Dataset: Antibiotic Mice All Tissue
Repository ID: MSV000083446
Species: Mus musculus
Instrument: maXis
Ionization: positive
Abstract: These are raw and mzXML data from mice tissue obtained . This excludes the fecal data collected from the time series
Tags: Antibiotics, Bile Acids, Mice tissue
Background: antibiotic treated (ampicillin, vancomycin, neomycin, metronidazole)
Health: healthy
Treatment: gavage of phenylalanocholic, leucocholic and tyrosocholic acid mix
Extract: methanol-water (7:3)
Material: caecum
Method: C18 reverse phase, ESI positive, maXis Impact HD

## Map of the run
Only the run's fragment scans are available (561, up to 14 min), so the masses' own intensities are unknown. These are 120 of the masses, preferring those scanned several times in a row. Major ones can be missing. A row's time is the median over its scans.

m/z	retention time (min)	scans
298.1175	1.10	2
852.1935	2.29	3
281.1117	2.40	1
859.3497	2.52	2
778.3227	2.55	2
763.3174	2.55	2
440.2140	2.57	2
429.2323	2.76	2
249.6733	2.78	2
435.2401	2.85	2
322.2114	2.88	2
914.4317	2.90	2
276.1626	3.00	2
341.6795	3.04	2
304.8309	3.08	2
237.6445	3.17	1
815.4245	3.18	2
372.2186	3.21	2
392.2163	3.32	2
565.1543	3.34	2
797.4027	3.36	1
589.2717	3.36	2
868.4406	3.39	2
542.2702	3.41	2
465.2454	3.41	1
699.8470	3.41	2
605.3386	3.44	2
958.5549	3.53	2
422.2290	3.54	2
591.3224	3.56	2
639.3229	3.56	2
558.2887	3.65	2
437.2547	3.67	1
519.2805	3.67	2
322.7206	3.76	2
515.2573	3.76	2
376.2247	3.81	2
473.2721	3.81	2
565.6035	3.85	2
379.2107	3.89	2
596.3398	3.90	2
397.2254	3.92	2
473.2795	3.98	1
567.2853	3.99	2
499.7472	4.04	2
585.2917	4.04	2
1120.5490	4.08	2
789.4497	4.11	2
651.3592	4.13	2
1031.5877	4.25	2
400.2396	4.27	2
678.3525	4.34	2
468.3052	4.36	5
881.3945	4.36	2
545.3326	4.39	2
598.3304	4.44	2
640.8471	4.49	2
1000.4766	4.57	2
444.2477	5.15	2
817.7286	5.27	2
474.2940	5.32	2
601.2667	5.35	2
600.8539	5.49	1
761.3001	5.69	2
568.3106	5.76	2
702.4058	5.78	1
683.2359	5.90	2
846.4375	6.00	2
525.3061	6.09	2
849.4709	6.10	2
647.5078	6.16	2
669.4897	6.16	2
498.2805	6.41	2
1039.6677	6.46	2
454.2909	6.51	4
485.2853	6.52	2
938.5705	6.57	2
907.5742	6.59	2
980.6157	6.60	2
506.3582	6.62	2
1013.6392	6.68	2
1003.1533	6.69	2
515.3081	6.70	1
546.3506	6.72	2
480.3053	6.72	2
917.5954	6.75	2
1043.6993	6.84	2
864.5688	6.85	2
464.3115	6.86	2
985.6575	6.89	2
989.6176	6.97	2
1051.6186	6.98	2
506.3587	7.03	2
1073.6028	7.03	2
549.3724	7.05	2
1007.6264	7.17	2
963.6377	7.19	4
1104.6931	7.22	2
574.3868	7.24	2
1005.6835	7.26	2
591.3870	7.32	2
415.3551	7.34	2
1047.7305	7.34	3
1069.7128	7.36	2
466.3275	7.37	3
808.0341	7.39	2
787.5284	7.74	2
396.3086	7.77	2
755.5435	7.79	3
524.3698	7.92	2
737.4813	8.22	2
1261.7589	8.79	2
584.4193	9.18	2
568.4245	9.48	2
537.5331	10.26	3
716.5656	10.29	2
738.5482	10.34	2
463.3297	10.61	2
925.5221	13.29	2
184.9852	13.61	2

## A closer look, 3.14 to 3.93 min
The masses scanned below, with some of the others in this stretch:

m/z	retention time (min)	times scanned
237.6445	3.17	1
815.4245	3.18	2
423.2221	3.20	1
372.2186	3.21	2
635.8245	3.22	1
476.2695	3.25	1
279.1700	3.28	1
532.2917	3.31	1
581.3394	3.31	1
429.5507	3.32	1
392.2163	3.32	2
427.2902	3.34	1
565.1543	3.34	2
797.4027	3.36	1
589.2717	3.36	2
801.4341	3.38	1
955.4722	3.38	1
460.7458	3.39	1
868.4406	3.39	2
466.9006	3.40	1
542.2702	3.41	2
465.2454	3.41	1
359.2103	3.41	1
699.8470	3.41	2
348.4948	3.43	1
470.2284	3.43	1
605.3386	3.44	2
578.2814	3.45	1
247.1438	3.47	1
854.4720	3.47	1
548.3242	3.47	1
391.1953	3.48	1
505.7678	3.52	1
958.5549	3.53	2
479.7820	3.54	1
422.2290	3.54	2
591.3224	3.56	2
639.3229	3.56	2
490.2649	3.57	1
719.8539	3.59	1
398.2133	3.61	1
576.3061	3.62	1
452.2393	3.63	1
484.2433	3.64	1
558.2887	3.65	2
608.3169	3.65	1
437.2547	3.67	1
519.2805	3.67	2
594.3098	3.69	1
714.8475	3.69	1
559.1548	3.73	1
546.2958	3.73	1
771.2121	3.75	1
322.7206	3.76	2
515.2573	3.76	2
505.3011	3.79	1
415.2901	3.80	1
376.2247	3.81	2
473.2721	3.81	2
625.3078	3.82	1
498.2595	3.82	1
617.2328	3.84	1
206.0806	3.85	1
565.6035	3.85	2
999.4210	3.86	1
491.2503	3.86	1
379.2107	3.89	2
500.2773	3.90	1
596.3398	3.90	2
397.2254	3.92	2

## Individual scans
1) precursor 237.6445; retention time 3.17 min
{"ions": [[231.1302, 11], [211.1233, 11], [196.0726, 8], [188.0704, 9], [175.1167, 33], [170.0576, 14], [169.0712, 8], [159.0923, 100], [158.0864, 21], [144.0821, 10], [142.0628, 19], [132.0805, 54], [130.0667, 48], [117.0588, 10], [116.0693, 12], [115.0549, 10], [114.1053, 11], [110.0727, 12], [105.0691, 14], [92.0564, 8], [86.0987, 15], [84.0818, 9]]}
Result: No confident match or formula.

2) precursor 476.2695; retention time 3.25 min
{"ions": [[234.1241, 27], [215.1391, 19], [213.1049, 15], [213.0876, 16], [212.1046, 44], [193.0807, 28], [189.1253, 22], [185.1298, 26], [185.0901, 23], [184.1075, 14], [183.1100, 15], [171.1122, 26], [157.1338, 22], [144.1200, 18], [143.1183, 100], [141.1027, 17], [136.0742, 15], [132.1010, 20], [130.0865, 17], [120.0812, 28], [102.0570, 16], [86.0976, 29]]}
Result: Fragments with one fitting formula: 157.1338 C8H17N2O+, 143.1183 C7H15N2O+, 141.1027 C7H13N2O+, 130.0865 C6H12NO2+, 120.0812 C8H10N+. Possible markers: 120.0812 (phenylalanine immonium).

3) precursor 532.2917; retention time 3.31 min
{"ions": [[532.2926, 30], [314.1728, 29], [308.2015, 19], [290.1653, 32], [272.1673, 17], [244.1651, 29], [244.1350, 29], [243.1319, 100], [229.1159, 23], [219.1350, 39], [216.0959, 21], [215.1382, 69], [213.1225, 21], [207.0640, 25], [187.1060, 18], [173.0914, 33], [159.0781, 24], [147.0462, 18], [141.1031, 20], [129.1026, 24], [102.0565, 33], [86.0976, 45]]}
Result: Fragments with one fitting formula: 173.0914 C7H13N2O3+, 129.1026 C6H13N2O+.

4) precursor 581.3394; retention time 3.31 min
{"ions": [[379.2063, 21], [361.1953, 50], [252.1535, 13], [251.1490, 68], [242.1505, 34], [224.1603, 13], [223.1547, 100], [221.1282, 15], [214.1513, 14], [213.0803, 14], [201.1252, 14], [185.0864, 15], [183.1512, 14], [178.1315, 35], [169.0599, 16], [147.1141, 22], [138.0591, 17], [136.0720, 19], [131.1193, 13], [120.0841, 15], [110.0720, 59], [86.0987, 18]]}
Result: Likely formula C26H44N8O7 ([M+H]+, ion C26H45N8O7+). This scan alone may not settle the call.
Fragment ions:
110.0720: C5H8N3+
136.0720: C3H10N3O3+
169.0599: C7H9N2O3+
201.1252: C12H15N3+•
221.1282: C12H17N2O2+
242.1505: C11H20N3O3+

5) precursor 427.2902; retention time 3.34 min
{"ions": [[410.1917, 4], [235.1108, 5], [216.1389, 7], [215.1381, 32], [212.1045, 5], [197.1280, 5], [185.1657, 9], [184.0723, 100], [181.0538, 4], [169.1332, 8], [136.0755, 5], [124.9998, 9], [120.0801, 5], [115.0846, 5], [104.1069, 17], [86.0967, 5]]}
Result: Fragments with one fitting formula: 104.1069 C5H14NO+, 86.0967 C5H12N+. Possible markers: 104.1069 (choline).

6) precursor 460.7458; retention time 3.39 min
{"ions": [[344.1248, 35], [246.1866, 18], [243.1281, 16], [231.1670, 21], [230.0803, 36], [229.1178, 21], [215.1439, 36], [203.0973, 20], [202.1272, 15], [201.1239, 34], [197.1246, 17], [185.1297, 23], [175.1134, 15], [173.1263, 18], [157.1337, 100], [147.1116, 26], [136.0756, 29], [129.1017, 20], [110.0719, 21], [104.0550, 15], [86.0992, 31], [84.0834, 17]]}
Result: Fragments with one fitting formula: 157.1337 C8H17N2O+.

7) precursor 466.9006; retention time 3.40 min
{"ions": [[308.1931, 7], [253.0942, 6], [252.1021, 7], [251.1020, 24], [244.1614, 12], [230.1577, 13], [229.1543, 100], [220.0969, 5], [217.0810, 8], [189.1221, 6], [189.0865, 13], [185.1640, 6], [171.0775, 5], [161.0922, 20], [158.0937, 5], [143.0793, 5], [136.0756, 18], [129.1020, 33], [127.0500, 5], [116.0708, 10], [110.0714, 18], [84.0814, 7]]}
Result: Fragments with one fitting formula: 116.0708 C5H10NO2+, 84.0814 C5H10N+.

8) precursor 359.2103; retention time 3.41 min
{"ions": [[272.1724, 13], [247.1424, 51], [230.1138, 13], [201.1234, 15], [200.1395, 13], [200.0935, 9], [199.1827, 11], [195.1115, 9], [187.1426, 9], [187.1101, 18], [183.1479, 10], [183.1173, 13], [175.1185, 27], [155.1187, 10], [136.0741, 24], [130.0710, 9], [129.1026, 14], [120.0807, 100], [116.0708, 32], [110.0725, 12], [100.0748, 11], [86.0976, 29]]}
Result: Fragments with one fitting formula: 155.1187 C8H15N2O+, 129.1026 C6H13N2O+, 120.0807 C8H10N+, 116.0708 C5H10NO2+. Possible markers: 120.0807 (phenylalanine immonium).

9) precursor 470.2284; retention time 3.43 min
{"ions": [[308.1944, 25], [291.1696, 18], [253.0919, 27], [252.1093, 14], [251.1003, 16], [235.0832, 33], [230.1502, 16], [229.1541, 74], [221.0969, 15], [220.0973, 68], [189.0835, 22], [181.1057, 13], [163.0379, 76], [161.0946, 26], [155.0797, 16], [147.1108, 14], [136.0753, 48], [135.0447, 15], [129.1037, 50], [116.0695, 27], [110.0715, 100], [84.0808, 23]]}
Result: Tentative composition C25H32N3O6+. This scan alone may not settle the call.
Structure candidates for C25H31N3O6 [M+H]+, most likely first:
0.06 Di-caffeoyl-spermidine, O=C(C=Cc1ccc(O)c(O)c1)NCCCCNCCCNC(=O)C=Cc1ccc(O)c(O)c1
0.04 NCCCCN(CCCNC(=O)C=Cc1ccc(O)c(O)c1)C(=O)C=Cc1ccc(O)c(O)c1
0.03 COc1cc2c(cc1OC)CN(C(=O)NC(C(=O)NCc1ccc3c(c1)OCO3)C(C)C)CC2
0.03 NCCCCNCCCN(C(=O)C=Cc1ccc(O)c(O)c1)C(=O)C=Cc1ccc(O)c(O)c1
0.84 something else
Fragment ions:
84.0808: C5H10N+
110.0715: C5H8N3+
116.0695: C5H10NO2+
135.0447: C8H7O2+
136.0753: C8H10NO+
161.0946: C9H11N3+•
163.0379: C9H7O3+
220.0973: C12H14NO3+
221.0969: C16H13O+
229.1541: C11H21N2O3+
230.1502: C10H20N3O3+
235.0832: C12H13NO4+•
252.1093: C12H16N2O4+•
291.1696: C16H23N2O3+ (C9H9NO3 lost)

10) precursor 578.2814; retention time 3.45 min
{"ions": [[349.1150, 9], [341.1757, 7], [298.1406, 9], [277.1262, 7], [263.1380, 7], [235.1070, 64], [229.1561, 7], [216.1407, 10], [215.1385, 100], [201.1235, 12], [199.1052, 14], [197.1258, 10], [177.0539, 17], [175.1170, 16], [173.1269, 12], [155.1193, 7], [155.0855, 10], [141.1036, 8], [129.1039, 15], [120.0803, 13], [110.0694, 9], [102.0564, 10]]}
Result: Fragments with one fitting formula: 155.0855 C12H11+, 120.0803 C8H10N+.

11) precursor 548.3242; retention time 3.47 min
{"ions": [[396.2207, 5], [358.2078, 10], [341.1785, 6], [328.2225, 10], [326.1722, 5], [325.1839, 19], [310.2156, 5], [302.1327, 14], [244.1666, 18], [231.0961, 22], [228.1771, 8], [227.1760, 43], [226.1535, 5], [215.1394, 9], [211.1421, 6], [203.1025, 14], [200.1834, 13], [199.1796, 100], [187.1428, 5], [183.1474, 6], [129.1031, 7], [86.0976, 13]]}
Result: Tentative composition C27H50NO8S+. This spectrum alone may not be enough to confirm it. Some main peaks are unassigned, so the spectrum may be mixed.

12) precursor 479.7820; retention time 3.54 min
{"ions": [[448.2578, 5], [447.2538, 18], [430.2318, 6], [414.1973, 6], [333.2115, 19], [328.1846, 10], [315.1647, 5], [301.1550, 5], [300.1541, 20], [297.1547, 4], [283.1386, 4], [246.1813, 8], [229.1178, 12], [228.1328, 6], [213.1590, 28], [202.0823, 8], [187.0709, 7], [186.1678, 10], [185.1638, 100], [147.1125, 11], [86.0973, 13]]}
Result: Fragments with one fitting formula: 147.1125 C6H15N2O2+, 86.0973 C5H12N+.

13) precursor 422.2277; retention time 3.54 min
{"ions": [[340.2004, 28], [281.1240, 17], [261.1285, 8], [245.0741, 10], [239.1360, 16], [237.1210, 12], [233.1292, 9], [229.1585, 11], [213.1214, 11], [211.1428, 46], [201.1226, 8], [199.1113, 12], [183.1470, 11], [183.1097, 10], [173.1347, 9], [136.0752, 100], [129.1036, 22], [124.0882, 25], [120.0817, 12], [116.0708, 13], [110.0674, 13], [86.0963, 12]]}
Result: Likely formula C21H31N3O6 ([M+H]+, ion C21H32N3O6+). This scan alone may not settle the call.
Fragment ions:
86.0963: C5H12N+
116.0708: C5H10NO2+
136.0752: C8H10NO+
199.1113: C14H15O+
201.1226: C9H17N2O3+
211.1428: C11H19N2O2+
229.1585: C16H21O+ (C5H11N3O5 lost)
233.1292: C13H17N2O2+ (C8H15NO4 lost)
261.1285: C19H17O+
281.1240: C14H19NO5+•
340.2004: C20H26N3O2+

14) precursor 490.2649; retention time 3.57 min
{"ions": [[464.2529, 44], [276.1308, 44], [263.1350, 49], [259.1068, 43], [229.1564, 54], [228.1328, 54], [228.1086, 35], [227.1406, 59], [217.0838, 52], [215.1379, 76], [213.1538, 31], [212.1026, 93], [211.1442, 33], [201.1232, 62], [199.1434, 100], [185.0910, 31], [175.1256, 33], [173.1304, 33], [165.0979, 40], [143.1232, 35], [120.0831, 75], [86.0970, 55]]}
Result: Tentative composition C24H36N5O6+. This spectrum alone may not be enough to confirm it.
Fragment ions:
86.0970: C5H12N+
165.0979: C4H13N4O3+
185.0910: C8H13N2O3+
199.1434: C10H19N2O2+
201.1232: C9H17N2O3+
211.1442: C11H19N2O2+
212.1026: C9H14N3O3+
215.1379: C10H19N2O3+
217.0838: C11H11N3O2+•
227.1406: C14H17N3+•
228.1086: C8H14N5O3+
228.1328: C10H18N3O3+
229.1564: C14H19N3+•
259.1068: C14H15N2O3+
263.1350: C9H19N4O5+
276.1308: C9H18N5O5+

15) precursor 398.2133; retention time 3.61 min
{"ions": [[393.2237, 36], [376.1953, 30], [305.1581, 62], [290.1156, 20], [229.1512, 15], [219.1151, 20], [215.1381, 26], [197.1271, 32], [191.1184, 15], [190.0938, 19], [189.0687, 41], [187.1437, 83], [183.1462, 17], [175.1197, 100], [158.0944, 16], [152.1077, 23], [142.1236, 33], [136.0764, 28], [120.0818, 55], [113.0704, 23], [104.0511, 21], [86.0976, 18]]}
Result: Fragments with one fitting formula: 152.1077 C9H14NO+, 136.0764 C8H10NO+, 113.0704 C5H9N2O+. Possible markers: 136.0764 (tyrosine immonium).

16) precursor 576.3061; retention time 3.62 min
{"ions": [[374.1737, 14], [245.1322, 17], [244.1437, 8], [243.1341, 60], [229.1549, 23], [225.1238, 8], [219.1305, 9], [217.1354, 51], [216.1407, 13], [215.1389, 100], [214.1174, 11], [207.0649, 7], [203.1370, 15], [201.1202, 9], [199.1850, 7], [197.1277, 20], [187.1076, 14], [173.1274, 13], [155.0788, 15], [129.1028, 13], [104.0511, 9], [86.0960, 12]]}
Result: Likely formula C25H45N5O8S ([M+H]+, ion C25H46N5O8S+). This scan alone may not settle the call.
Fragment ions:
86.0960: C5H12N+
129.1028: C6H13N2O+
173.1274: C8H17N2O2+
187.1076: C8H15N2O3+
197.1277: C10H17N2O2+
207.0649: C11H11O4+
214.1174: C9H16N3O3+
215.1389: C10H19N2O3+
225.1238: C11H17N2O3+
229.1549: C11H21N2O3+
243.1341: C11H19N2O4+
244.1437: C14H18N3O+
374.1737: C16H28N3O5S+

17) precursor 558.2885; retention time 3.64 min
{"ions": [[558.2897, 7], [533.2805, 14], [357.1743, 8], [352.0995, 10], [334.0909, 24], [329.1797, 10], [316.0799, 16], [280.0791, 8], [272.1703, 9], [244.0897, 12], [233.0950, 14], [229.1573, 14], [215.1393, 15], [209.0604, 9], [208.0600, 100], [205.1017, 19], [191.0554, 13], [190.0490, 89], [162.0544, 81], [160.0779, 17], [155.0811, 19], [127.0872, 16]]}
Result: Fragments with one fitting formula: 127.0872 C6H11N2O+.

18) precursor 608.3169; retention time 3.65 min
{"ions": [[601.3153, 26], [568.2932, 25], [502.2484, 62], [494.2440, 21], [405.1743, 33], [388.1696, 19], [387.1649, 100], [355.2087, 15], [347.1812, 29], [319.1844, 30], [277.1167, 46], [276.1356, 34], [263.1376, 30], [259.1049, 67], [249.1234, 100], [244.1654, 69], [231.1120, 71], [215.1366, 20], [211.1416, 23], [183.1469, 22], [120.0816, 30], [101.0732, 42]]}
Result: Fragments with one fitting formula: 120.0816 C8H10N+. Possible markers: 120.0816 (phenylalanine immonium).

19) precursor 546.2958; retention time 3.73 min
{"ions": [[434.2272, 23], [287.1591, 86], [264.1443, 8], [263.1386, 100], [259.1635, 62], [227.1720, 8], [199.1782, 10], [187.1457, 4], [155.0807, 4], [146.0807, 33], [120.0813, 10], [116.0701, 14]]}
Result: Fragments with one fitting formula: 146.0807 C6H12NO3+, 120.0813 C8H10N+, 116.0701 C5H10NO2+.

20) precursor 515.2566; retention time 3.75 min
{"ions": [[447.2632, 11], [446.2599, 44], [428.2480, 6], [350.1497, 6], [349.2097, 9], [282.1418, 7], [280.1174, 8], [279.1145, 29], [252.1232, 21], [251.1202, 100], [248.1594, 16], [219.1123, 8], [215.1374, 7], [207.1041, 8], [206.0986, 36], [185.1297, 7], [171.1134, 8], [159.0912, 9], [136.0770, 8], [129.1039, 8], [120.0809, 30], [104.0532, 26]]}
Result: Fragments with one fitting formula: 159.0912 C10H11N2+, 120.0809 C8H10N+. Possible markers: 120.0809 (phenylalanine immonium).

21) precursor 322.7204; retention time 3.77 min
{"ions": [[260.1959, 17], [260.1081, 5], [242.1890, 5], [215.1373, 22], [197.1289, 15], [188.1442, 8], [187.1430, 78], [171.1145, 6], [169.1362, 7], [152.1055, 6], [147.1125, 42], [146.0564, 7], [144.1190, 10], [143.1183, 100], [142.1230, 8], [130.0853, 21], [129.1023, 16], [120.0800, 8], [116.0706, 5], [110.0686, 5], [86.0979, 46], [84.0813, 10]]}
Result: Fragments with one fitting formula: 120.0800 C8H10N+, 116.0706 C5H10NO2+, 84.0813 C5H10N+.

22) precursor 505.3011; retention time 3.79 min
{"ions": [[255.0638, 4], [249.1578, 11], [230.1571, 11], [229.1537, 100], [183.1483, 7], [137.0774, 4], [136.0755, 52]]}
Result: Tentatively CCC(C)C(NC(=O)C1CCCN1C(=O)C(NC(=O)C(N)Cc1ccc(O)cc1)C(C)CC)C(=O)O or a related isomer (C26H40N4O6, [M+H]+). Class: Polypeptides.
Structure candidates for C26H40N4O6 [M+H]+, most likely first:
0.38 CCC(C)C(NC(=O)C1CCCN1C(=O)C(NC(=O)C(N)Cc1ccc(O)cc1)C(C)CC)C(=O)O
0.03 CCC(C)C(NC(=O)C1CCCN1C(=O)C(CC(C)C)NC(=O)C(N)Cc1ccc(O)cc1)C(=O)O (in silico)
0.03 CCC(C)C(NC(=O)C(N)Cc1ccc(O)cc1)C(=O)N1CCCC1C(=O)NC(CC(C)C)C(=O)O (in silico)
0.56 something else
Fragment ions:
136.0755: C8H10NO+
183.1483: C10H19N2O+
229.1537: C11H21N2O3+

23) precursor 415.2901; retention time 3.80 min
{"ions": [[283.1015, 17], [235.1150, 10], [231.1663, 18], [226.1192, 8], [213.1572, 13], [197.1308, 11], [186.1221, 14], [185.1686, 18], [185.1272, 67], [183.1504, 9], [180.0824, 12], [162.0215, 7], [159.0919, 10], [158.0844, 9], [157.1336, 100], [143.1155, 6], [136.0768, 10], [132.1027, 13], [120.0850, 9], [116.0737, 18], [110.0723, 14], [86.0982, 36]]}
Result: Tentative composition C20H39N4O5+.

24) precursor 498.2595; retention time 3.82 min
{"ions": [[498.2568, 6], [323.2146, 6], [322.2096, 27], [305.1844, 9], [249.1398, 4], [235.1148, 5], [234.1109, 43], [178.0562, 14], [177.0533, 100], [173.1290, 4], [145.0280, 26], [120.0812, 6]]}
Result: Level 3: C27H35N3O6 | [M+H]+ | Di-feruloyl-spermidine or isomer | COc1cc(C=CC(=O)NCCCCNCCCNC(=O)C=Cc2ccc(O)c(OC)c2)ccc1O. Belongs to Benzenoids / Phenols.
Fragment ions:
145.0280: C9H5O2+
177.0533: C8H7N3O2+•
234.1109: C13H16NO3+
305.1844: C17H25N2O3+ (C10H11NO3 lost)
498.2568: C27H36N3O6+ precursor

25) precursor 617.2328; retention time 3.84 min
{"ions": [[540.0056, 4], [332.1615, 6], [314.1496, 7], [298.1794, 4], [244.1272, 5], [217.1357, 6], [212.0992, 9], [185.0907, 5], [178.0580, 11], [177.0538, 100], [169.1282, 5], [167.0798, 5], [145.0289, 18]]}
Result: Tentative composition C30H37N2O12+. This scan alone may not settle the call.
Fragment ions:
145.0289: C9H5O2+
177.0538: C10H9O3+
298.1794: C19H24NO2+

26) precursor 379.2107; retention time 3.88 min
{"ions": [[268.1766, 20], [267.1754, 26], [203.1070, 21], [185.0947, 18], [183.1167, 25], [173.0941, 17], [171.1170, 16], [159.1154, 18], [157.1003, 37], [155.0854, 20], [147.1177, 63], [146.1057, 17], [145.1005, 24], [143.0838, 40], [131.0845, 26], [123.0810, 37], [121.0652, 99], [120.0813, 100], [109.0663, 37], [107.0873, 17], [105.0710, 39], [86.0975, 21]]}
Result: Fragments with one fitting formula: 171.1170 C13H15+, 157.1003 C12H13+, 155.0854 C12H11+, 145.1005 C11H13+, 131.0845 C10H11+, 123.0810 C8H11O+, 121.0652 C8H9O+, 120.0813 C8H10N+. Possible markers: 120.0813 (phenylalanine immonium).

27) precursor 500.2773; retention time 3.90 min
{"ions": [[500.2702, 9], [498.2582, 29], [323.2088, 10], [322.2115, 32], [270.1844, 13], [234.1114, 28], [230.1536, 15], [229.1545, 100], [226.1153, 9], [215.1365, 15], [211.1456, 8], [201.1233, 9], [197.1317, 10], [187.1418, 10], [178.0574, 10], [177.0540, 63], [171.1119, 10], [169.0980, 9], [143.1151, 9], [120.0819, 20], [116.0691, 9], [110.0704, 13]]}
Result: Fragments with one fitting formula: 110.0704 C5H8N3+.

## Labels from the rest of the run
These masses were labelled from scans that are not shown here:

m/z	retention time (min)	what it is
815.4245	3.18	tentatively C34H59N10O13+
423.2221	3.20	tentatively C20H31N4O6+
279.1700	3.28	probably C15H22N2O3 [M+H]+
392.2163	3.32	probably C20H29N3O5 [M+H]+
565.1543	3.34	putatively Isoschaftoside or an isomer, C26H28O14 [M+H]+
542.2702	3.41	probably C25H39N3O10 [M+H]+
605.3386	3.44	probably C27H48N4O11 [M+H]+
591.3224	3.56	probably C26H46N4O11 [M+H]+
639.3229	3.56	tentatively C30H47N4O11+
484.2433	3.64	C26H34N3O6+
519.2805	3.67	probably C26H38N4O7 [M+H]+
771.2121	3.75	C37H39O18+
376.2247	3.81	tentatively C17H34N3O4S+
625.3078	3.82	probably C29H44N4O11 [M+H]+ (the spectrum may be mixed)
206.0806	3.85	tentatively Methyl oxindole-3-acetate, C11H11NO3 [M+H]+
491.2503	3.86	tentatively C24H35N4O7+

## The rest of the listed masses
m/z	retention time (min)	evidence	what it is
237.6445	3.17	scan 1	unlabelled
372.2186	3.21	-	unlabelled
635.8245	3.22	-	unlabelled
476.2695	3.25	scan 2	unlabelled
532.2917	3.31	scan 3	unlabelled
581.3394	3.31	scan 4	probably C26H44N8O7 [M+H]+
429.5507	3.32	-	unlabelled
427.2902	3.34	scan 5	unlabelled
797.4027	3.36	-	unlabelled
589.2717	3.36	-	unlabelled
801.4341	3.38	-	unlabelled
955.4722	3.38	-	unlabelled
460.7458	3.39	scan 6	unlabelled
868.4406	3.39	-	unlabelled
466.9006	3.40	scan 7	unlabelled
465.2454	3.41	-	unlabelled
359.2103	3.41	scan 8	unlabelled
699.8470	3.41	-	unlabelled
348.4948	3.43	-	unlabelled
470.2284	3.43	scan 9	tentatively C25H32N3O6+
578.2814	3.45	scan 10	unlabelled
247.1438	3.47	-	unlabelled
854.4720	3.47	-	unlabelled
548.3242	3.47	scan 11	tentatively C27H50NO8S+ (the spectrum may be mixed)
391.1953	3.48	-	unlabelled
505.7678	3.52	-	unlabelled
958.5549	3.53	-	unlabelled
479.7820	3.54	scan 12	unlabelled
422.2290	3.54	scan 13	probably C21H31N3O6 [M+H]+
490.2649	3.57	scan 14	tentatively C24H36N5O6+
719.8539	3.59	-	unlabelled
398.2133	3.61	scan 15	unlabelled
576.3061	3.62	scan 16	probably C25H45N5O8S [M+H]+
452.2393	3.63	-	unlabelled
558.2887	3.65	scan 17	unlabelled
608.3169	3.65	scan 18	unlabelled
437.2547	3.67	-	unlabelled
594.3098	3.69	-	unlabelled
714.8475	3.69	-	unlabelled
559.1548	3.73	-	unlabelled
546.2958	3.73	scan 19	unlabelled
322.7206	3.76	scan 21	unlabelled
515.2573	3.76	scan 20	unlabelled
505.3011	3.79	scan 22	tentatively CCC(C)C(NC(=O)C1CCCN1C(=O)C(NC(=O)C(N)Cc1ccc(O)cc1)C(C)CC)C(=O)O or an isomer, C26H40N4O6 [M+H]+
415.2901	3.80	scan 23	tentatively C20H39N4O5+
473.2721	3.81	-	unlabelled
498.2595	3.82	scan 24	tentatively Di-feruloyl-spermidine or an isomer, C27H35N3O6 [M+H]+
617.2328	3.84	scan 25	tentatively C30H37N2O12+
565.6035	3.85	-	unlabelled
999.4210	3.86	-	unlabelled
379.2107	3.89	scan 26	unlabelled
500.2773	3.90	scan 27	unlabelled
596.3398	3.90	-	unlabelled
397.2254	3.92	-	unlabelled